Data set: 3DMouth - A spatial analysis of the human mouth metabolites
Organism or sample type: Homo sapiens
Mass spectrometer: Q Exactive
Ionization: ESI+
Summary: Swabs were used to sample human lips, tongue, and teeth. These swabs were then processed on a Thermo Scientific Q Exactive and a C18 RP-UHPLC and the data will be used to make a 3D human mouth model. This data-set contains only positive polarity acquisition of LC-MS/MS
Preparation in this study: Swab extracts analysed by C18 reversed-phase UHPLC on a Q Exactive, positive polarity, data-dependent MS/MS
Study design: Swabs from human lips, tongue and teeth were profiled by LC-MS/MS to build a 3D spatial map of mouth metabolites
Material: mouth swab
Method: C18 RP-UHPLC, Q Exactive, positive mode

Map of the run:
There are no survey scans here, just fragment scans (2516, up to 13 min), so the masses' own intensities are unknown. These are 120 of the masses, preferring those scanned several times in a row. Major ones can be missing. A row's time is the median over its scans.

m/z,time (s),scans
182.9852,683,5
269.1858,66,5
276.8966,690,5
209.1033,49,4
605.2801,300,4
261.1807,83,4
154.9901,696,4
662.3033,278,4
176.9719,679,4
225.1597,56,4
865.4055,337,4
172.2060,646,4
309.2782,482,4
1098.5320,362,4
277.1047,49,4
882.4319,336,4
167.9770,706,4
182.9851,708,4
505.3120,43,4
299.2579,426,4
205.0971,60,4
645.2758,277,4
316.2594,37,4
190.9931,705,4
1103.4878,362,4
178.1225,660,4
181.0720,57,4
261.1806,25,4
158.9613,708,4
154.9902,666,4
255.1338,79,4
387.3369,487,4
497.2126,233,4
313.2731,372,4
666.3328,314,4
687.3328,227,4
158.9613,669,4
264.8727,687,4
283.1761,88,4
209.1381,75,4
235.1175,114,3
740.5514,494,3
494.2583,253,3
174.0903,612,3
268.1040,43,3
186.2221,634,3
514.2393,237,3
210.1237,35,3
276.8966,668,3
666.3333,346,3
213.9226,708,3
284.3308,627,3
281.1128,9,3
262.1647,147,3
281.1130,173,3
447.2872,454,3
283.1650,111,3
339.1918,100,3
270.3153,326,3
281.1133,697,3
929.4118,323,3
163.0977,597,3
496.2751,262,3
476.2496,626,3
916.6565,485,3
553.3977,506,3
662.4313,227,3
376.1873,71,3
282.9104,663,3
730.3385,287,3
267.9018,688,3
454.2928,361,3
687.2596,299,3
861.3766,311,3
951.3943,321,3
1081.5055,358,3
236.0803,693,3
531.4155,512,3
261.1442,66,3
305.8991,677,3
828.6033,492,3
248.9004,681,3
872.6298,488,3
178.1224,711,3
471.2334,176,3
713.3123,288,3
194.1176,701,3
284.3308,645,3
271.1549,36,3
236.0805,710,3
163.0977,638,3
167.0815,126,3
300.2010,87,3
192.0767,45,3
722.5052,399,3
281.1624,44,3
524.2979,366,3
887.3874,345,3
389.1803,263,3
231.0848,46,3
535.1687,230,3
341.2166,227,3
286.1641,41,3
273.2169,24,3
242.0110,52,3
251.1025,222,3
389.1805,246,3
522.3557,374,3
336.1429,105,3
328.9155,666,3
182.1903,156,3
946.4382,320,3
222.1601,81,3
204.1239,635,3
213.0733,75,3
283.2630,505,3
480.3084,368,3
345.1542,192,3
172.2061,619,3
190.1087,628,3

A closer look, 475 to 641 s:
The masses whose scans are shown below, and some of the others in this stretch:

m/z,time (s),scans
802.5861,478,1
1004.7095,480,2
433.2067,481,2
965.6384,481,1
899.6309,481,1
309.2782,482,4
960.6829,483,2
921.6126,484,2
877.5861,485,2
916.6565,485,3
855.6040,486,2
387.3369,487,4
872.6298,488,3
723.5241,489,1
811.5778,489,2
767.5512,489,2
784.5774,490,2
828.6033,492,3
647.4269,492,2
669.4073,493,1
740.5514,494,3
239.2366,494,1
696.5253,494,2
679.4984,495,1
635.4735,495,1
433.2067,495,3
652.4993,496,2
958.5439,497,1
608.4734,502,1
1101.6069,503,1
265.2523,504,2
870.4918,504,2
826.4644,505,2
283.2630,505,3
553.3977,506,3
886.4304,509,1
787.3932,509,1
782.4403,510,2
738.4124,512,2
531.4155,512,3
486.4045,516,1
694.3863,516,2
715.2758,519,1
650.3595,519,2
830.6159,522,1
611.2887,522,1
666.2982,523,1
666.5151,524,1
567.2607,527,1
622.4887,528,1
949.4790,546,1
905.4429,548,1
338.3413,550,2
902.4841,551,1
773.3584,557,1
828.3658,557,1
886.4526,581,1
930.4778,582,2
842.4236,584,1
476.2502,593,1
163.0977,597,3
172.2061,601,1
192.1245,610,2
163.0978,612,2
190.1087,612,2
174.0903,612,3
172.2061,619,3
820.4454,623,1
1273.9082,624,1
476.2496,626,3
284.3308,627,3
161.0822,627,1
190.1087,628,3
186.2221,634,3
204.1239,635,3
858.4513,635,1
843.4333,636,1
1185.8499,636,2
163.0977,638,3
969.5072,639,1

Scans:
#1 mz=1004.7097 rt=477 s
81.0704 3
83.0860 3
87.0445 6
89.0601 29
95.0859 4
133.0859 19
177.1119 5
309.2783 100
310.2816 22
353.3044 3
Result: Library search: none. No formula scored well. Fragments with one fitting formula: 133.0859 C6H13O3+, 89.0601 C4H9O2+, 87.0445 C4H7O2+.

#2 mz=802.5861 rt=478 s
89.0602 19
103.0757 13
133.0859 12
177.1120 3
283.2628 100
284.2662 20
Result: Likely CCCCCCCCCCCCCCCC(=O)OCCOCCOCCOCCOCCOCCOCCOCCOCCOCCOCCOCCO or a close isomer (C40H80O14, [M+NH4]+). (p = 0.72). Class: Fatty Acyls.
Assigned peaks: 89.0602 = C4H9O2+; 103.0757 = C5H11O2+; 133.0859 = C6H13O3+; 283.2628 = C18H35O2+

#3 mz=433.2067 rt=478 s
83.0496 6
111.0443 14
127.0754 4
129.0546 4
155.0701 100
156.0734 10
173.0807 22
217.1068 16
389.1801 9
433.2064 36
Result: [M+H]+ of C20H32O10; best candidate, uncertain: 1,4,7,14,17,20-hexaoxacyclohexacosane-8,13,21,26-tetrone, O=C1CCCCC(=O)OCCOCCOC(=O)CCCCC(=O)OCCOCCO1. (p = 0.67). Class: Carboxylic acids and derivatives.
Chance of each structure for C20H32O10 [M+H]+: 1,4,7,14,17,20-hexaoxacyclohexacosane-8,13,21,26-tetrone, O=C1CCCCC(=O)OCCOCCOC(=O)CCCCC(=O)OCCOCCO1: 0.67; not listed: 0.33
Assigned peaks: 83.0496 = C5H7O+; 111.0443 = C6H7O2+; 127.0754 = C7H11O2+; 173.0807 = C8H13O4+; 217.1068 = C10H17O5+; 389.1801 = C18H29O9+ (loss of C2H4O); 433.2064 = C20H33O10+ precursor

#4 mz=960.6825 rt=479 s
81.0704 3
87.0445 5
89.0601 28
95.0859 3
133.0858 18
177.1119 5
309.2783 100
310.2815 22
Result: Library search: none. No formula scored well. Fragments with one fitting formula: 133.0858 C6H13O3+, 89.0601 C4H9O2+.

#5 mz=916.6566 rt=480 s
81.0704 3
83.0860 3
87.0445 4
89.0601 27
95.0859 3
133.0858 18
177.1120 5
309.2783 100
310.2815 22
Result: Tentative composition C46H94NO16+.

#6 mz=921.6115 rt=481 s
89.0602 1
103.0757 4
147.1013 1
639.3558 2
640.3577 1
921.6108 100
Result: Likely CCCCCCCCC=CCCCCCCCC(=O)OCCOCCOCCOCCOCCOCCOCCOCCOCCOCCOCCOCCOCCOCCO or a close isomer (C46H90O16, [M+Na]+). This ion alone may not settle the call. (p = 0.70).
Assigned peaks: 89.0602 = C4H9O2+; 103.0757 = C5H11O2+; 147.1013 = C7H15O3+; 639.3558 = C28H56NaO14+; 921.6108 = C46H90NaO16+ precursor

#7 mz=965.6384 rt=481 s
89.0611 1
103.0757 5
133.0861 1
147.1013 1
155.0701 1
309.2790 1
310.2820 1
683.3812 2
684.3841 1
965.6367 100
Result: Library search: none. No formula scored well. Fragments with one fitting formula: 133.0861 C6H13O3+, 103.0757 C5H11O2+.

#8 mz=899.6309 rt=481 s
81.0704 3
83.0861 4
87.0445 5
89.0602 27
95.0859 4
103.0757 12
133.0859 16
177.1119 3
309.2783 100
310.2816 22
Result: Appears at about the same time as scan 6, and together they fit one molecule, C46H90O16, as [M+Na]+ there and [M+H]+ here. So this ion is probably C46H91O16+.
Assigned peaks: 87.0445 = C4H7O2+; 89.0602 = C4H9O2+; 103.0757 = C5H11O2+; 133.0859 = C6H13O3+; 309.2783 = C20H37O2+

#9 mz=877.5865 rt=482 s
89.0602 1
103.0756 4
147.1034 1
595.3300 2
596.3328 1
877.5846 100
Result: Ion C44H86NaO15+, likely [M+Na]+ of C44H86O15; structure open. This ion alone may not settle the call. (p = 0.86).
Assigned peaks: 89.0602 = C4H9O2+; 103.0756 = C5H11O2+; 595.3300 = C26H52NaO13+; 877.5846 = C44H86NaO15+ precursor

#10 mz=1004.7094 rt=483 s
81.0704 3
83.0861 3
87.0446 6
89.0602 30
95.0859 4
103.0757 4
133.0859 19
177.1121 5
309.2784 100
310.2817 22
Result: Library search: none. No formula scored well. Fragments with one fitting formula: 133.0859 C6H13O3+, 89.0602 C4H9O2+, 87.0446 C4H7O2+.

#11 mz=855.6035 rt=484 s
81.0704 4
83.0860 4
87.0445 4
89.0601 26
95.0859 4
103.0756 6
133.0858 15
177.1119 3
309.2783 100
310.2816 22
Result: Comes out with scan 9, and the two masses fit one molecule, C44H86O15, as [M+Na]+ there and [M+H]+ here. That would make the ion C44H87O15+.

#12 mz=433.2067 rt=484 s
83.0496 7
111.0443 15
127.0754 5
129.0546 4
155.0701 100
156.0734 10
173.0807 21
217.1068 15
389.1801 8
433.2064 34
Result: [M+H]+ of C20H32O10; best candidate, uncertain: 1,4,7,14,17,20-hexaoxacyclohexacosane-8,13,21,26-tetrone, O=C1CCCCC(=O)OCCOCCOC(=O)CCCCC(=O)OCCOCCO1. (p = 0.67). Class: Carboxylic acids and derivatives.
Chance of each structure for C20H32O10 [M+H]+: 1,4,7,14,17,20-hexaoxacyclohexacosane-8,13,21,26-tetrone, O=C1CCCCC(=O)OCCOCCOC(=O)CCCCC(=O)OCCOCCO1: 0.67; not listed: 0.33
Assigned peaks: 83.0496 = C5H7O+; 111.0443 = C6H7O2+; 127.0754 = C7H11O2+; 129.0546 = C6H9O3+; 173.0807 = C8H13O4+; 217.1068 = C10H17O5+; 389.1801 = C18H29O9+ (loss of C2H4O); 433.2064 = C20H33O10+ precursor

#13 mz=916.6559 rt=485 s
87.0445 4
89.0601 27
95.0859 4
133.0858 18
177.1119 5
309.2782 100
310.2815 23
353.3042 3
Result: Comes out with scan 6, and together they fit one molecule, C46H90O16, as [M+Na]+ there and [M+NH4]+ here. That would make the ion C46H94NO16+.

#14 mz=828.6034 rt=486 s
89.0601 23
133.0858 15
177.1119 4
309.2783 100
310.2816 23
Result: Ion formula C42H86NO14+; adduct and structure open.

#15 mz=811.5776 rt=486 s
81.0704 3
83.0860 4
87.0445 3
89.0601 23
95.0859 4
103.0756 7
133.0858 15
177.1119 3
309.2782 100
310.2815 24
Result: Ion formula C42H83O14+; adduct and structure open.

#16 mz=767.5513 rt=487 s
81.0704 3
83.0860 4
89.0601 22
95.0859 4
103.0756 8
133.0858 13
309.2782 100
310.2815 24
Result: Tentative composition C40H79O13+.

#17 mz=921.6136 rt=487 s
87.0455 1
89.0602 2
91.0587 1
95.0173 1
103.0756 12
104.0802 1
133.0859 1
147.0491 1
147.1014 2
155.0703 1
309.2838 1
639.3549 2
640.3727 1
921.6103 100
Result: Tentatively CCCCCCCCC=CCCCCCCCC(=O)OCCOCCOCCOCCOCCOCCOCCOCCOCCOCCOCCOCCOCCOCCO or a related isomer (C46H90O16, [M+Na]+). This ion alone may not settle the call. (p = 0.70).
Assigned peaks: 89.0602 = C4H9O2+; 103.0756 = C5H11O2+; 133.0859 = C6H13O3+; 147.1014 = C7H15O3+; 921.6103 = C46H90NaO16+ precursor

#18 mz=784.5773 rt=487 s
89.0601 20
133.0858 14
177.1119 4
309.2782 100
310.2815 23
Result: Ion C40H82NO13+, likely [M+NH4]+ of C40H78O13; structure open.

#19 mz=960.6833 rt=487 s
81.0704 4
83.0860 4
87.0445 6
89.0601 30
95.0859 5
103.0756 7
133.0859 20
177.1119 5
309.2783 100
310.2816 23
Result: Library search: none. No formula scored well. Fragments with one fitting formula: 133.0859 C6H13O3+, 103.0756 C5H11O2+, 89.0601 C4H9O2+, 87.0445 C4H7O2+.

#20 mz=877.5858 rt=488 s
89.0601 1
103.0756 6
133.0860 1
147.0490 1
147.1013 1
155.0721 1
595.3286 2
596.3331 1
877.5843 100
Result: Ion C44H86NaO15+, likely [M+Na]+ of C44H86O15; structure open. This ion alone may not settle the call. (p = 0.86).
Assigned peaks: 89.0601 = C4H9O2+; 103.0756 = C5H11O2+; 133.0860 = C6H13O3+; 147.1013 = C7H15O3+; 877.5843 = C44H86NaO15+ precursor

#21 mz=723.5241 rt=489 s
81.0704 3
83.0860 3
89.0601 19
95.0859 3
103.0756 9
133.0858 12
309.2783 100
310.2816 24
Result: Ion formula C38H75O12+; adduct and structure open.

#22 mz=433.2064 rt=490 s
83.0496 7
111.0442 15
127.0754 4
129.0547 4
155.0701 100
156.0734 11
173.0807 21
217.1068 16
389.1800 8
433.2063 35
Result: [M+H]+ of C20H32O10; best candidate, uncertain: 1,4,7,14,17,20-hexaoxacyclohexacosane-8,13,21,26-tetrone, O=C1CCCCC(=O)OCCOCCOC(=O)CCCCC(=O)OCCOCCO1. (p = 0.67). Class: Carboxylic acids and derivatives.
Chance of each structure for C20H32O10 [M+H]+: 1,4,7,14,17,20-hexaoxacyclohexacosane-8,13,21,26-tetrone, O=C1CCCCC(=O)OCCOCCOC(=O)CCCCC(=O)OCCOCCO1: 0.67; not listed: 0.33
Assigned peaks: 83.0496 = C5H7O+; 111.0442 = C6H7O2+; 127.0754 = C7H11O2+; 129.0547 = C6H9O3+; 173.0807 = C8H13O4+; 217.1068 = C10H17O5+; 389.1800 = C18H29O9+ (loss of C2H4O); 433.2063 = C20H33O10+ precursor

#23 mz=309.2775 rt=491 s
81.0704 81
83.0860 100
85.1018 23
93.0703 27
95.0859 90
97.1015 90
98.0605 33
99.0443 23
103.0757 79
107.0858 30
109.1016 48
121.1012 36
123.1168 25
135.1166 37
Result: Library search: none. No formula scored well. Fragments with one fitting formula: 135.1166 C10H15+, 123.1168 C9H15+, 121.1012 C9H13+, 109.1016 C8H13+, 107.0858 C8H11+, 103.0757 C5H11O2+, 99.0443 C5H7O2+, 98.0605 C5H8NO+, 97.1015 C7H13+, 95.0859 C7H11+, 93.0703 C7H9+, 85.1018 C6H13+, 83.0860 C6H11+, 81.0704 C6H9+.

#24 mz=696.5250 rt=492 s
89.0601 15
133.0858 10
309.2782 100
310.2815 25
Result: Ion formula C36H74NO11+; adduct and structure open.

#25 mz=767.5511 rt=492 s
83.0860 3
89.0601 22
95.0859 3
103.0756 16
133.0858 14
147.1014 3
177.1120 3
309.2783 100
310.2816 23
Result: Comes out with scan 18, and together they fit one molecule, C40H78O13, as [M+NH4]+ there and [M+H]+ here. That would make the ion C40H79O13+.

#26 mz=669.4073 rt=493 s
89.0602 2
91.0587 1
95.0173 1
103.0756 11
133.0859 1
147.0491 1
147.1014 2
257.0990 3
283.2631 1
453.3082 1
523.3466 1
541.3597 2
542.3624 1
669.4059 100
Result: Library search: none. No formula scored well. Fragments with one fitting formula: 133.0859 C6H13O3+, 103.0756 C5H11O2+, 89.0602 C4H9O2+.

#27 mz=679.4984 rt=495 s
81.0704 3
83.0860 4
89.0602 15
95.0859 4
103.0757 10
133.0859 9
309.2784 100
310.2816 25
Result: Tentatively CCCCCCCCC=CCCCCCCCC(=O)OCCOCCOCCOCCOCCOCCOCCOCCOCCO or a related isomer (C36H70O11, [M+H]+). (p = 0.62). Class: Fatty Acyls.
Assigned peaks: 89.0602 = C4H9O2+; 103.0757 = C5H11O2+; 133.0859 = C6H13O3+; 309.2784 = C20H37O2+

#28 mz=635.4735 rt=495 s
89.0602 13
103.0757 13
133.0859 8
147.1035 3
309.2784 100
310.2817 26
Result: Tentatively CCCCCCCCC=CCCCCCCCC(=O)OCCOCCOCCOCCOCCOCCOCCOCCO or a related isomer (C34H66O10, [M+H]+). (p = 0.65). Class: Fatty Acyls.
Assigned peaks: 103.0757 = C5H11O2+; 309.2784 = C20H37O2+

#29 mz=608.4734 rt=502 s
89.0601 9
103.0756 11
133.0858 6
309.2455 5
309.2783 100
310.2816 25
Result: Ion C32H66NO9+, likely [M+NH4]+ of C32H62O9; structure open.

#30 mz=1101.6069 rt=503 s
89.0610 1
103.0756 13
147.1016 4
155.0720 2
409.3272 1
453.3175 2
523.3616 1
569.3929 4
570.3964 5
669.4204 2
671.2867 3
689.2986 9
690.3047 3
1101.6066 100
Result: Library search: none. No formula scored well. Fragments with one fitting formula: 147.1016 C7H15O3+, 103.0756 C5H11O2+.

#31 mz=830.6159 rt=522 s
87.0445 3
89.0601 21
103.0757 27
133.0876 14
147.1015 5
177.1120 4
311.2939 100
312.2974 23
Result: Likely CCCCCCCCCCCCCCCCCC(=O)OCCOCCOCCOCCOCCOCCOCCOCCOCCOCCOCCOCCO or a close isomer (C42H84O14, [M+NH4]+). (p = 0.71). Class: Fatty Acyls.
Assigned peaks: 89.0601 = C4H9O2+; 103.0757 = C5H11O2+; 147.1015 = C7H15O3+; 311.2939 = C20H39O2+

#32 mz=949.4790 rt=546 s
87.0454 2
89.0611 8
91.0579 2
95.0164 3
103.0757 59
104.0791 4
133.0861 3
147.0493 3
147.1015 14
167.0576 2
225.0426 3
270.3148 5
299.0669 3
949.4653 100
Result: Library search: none. No formula scored well. Fragments with one fitting formula: 147.1015 C7H15O3+, 133.0861 C6H13O3+, 103.0757 C5H11O2+.

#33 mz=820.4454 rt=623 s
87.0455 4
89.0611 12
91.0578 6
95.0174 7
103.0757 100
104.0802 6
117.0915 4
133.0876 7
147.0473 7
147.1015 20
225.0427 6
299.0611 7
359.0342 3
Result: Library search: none. No formula scored well. Fragments with one fitting formula: 147.1015 C7H15O3+, 103.0757 C5H11O2+.

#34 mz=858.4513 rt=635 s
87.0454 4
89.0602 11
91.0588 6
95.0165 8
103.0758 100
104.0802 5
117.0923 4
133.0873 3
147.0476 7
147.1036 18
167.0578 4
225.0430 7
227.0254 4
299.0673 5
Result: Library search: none. No formula scored well. Fragments with one fitting formula: 103.0758 C5H11O2+, 89.0602 C4H9O2+.

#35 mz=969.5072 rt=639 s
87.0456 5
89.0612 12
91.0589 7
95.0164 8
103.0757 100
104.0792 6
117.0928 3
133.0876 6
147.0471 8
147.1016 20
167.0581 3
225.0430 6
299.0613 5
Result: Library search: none. No formula scored well. Fragments with one fitting formula: 147.1016 C7H15O3+, 103.0757 C5H11O2+.

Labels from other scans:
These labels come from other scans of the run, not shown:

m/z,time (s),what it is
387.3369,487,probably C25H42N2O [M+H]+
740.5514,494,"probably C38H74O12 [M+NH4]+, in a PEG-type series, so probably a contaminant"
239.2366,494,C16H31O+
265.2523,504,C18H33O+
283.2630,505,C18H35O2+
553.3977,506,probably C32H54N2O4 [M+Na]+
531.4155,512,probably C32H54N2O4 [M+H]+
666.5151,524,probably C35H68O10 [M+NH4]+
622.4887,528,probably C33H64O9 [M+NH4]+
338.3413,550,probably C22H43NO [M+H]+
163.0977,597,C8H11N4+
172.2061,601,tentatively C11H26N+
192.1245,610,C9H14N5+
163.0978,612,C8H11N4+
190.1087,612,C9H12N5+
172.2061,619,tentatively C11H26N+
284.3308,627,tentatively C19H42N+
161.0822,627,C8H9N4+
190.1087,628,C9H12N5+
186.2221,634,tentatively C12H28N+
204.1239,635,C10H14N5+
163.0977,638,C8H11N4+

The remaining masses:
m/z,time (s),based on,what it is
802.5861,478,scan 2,"likely CCCCCCCCCCCCCCCC(=O)OCCOCCOCCOCCOCCOCCOCCOCCOCCOCCOCCOCCO or an isomer, C40H80O14 [M+NH4]+, usually a lab contaminant"
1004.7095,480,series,"likely a PEG-type polymer or detergent, one of a series with steps of C2H4O"
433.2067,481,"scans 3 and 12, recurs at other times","tentatively 1,4,7,14,17,20-hexaoxacyclohexacosane-8,13,21,26-tetrone, C20H32O10 [M+H]+, usually a lab contaminant (perhaps background, or a peak's tail)"
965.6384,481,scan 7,no label
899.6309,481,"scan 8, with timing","probably [M+H]+ of the molecule that gives 921.6126 (C46H90O16), usually a lab contaminant"
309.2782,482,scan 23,no label
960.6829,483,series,"likely a PEG-type polymer or detergent, one of a series with steps of C2H4O"
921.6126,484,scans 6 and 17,"likely CCCCCCCCC=CCCCCCCCC(=O)OCCOCCOCCOCCOCCOCCOCCOCCOCCOCCOCCOCCOCCOCCO or an isomer, C46H90O16 [M+Na]+, usually a lab contaminant"
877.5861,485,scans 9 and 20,probably C44H86O15 [M+Na]+
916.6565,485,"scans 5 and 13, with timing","probably [M+NH4]+ of the molecule that gives 921.6126 (C46H90O16), usually a lab contaminant"
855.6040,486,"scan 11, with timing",probably [M+H]+ of the molecule that gives 877.5861 (C44H86O15)
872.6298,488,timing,probably [M+NH4]+ of the molecule that gives 877.5861 (C44H86O15)
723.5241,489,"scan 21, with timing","probably [M+H]+ of the molecule that gives 740.5514 (C38H74O12), in a PEG-type series, so probably a contaminant"
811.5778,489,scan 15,probably C42H83O14+
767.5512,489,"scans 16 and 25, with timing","probably [M+H]+ of the molecule that gives 784.5774 (C40H78O13), in a PEG-type series, so probably a contaminant"
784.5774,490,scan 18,"probably C40H78O13 [M+NH4]+, in a PEG-type series, so probably a contaminant"
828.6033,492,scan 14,"probably C42H86NO14+, in a PEG-type series, so probably a contaminant"
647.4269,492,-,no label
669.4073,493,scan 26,no label
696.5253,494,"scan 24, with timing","probably [M+NH4]+ of the molecule that gives 679.4984 (C36H70O11), usually a lab contaminant"
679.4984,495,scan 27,"tentatively CCCCCCCCC=CCCCCCCCC(=O)OCCOCCOCCOCCOCCOCCOCCOCCOCCO or an isomer, C36H70O11 [M+H]+, usually a lab contaminant"
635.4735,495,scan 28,"tentatively CCCCCCCCC=CCCCCCCCC(=O)OCCOCCOCCOCCOCCOCCOCCOCCO or an isomer, C34H66O10 [M+H]+, usually a lab contaminant"
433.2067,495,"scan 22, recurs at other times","tentatively 1,4,7,14,17,20-hexaoxacyclohexacosane-8,13,21,26-tetrone, C20H32O10 [M+H]+, usually a lab contaminant (perhaps background, or a peak's tail)"
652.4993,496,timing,"probably [M+NH4]+ of the molecule that gives 635.4735 (C34H66O10), usually a lab contaminant"
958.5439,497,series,"likely a PEG-type polymer or detergent, one of a series with steps of C2H4O"
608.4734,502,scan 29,"probably C32H62O9 [M+NH4]+, in a PEG-type series, so probably a contaminant"
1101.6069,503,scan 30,no label
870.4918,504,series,"likely a PEG-type polymer or detergent, one of a series with steps of C2H4O"
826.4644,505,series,"likely a PEG-type polymer or detergent, one of a series with steps of C2H4O"
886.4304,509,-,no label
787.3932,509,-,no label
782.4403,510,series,"likely a PEG-type polymer or detergent, one of a series with steps of C2H4O"
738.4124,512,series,"likely a PEG-type polymer or detergent, one of a series with steps of C2H4O"
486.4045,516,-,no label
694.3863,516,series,"likely a PEG-type polymer or detergent, one of a series with steps of C2H4O"
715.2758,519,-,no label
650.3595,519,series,"likely a PEG-type polymer or detergent, one of a series with steps of C2H4O"
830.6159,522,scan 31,"likely CCCCCCCCCCCCCCCCCC(=O)OCCOCCOCCOCCOCCOCCOCCOCCOCCOCCOCCOCCO or an isomer, C42H84O14 [M+NH4]+, usually a lab contaminant"
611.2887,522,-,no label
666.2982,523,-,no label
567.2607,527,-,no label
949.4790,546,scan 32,no label
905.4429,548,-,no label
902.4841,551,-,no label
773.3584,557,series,"likely a PEG-type polymer or detergent, one of a series with steps of C2H4O"
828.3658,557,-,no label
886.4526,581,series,"likely a PEG-type polymer or detergent, one of a series with steps of C2H4O"
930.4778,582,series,"likely a PEG-type polymer or detergent, one of a series with steps of C2H4O"
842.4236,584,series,"likely a PEG-type polymer or detergent, one of a series with steps of C2H4O"
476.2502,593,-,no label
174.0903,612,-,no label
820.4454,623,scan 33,no label
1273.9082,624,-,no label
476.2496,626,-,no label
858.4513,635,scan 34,no label
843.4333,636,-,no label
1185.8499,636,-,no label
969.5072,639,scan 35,no label

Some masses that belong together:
- At 484 s, 3 masses probably come from one molecule, likely CCCCCCCCC=CCCCCCCCC(=O)OCCOCCOCCOCCOCCOCCOCCOCCOCCOCCOCCOCCOCCOCCO or an isomer (C46H90O16), usually a lab contaminant: 921.6126 [M+Na]+, 899.6309 [M+H]+ and 916.6565 [M+NH4]+.
- At 485 s, 3 masses probably come from one molecule, C44H86O15: 877.5861 [M+Na]+, 855.6040 [M+H]+ and 872.6298 [M+NH4]+.
- At 490 s, 2 masses probably come from one molecule, C40H78O13, in a PEG-type series, so probably a contaminant: 784.5774 [M+NH4]+ and 767.5512 [M+H]+.
- At 494 s, 2 masses probably come from one molecule, C38H74O12, in a PEG-type series, so probably a contaminant: 740.5514 [M+NH4]+ and 723.5241 [M+H]+.
- At 495 s, 2 masses probably come from one molecule, tentatively CCCCCCCCC=CCCCCCCCC(=O)OCCOCCOCCOCCOCCOCCOCCOCCOCCO or an isomer (C36H70O11), usually a lab contaminant: 679.4984 [M+H]+ and 696.5253 [M+NH4]+.
- At 495 s, 2 masses probably come from one molecule, tentatively CCCCCCCCC=CCCCCCCCC(=O)OCCOCCOCCOCCOCCOCCOCCOCCO or an isomer (C34H66O10), usually a lab contaminant: 635.4735 [M+H]+ and 652.4993 [M+NH4]+.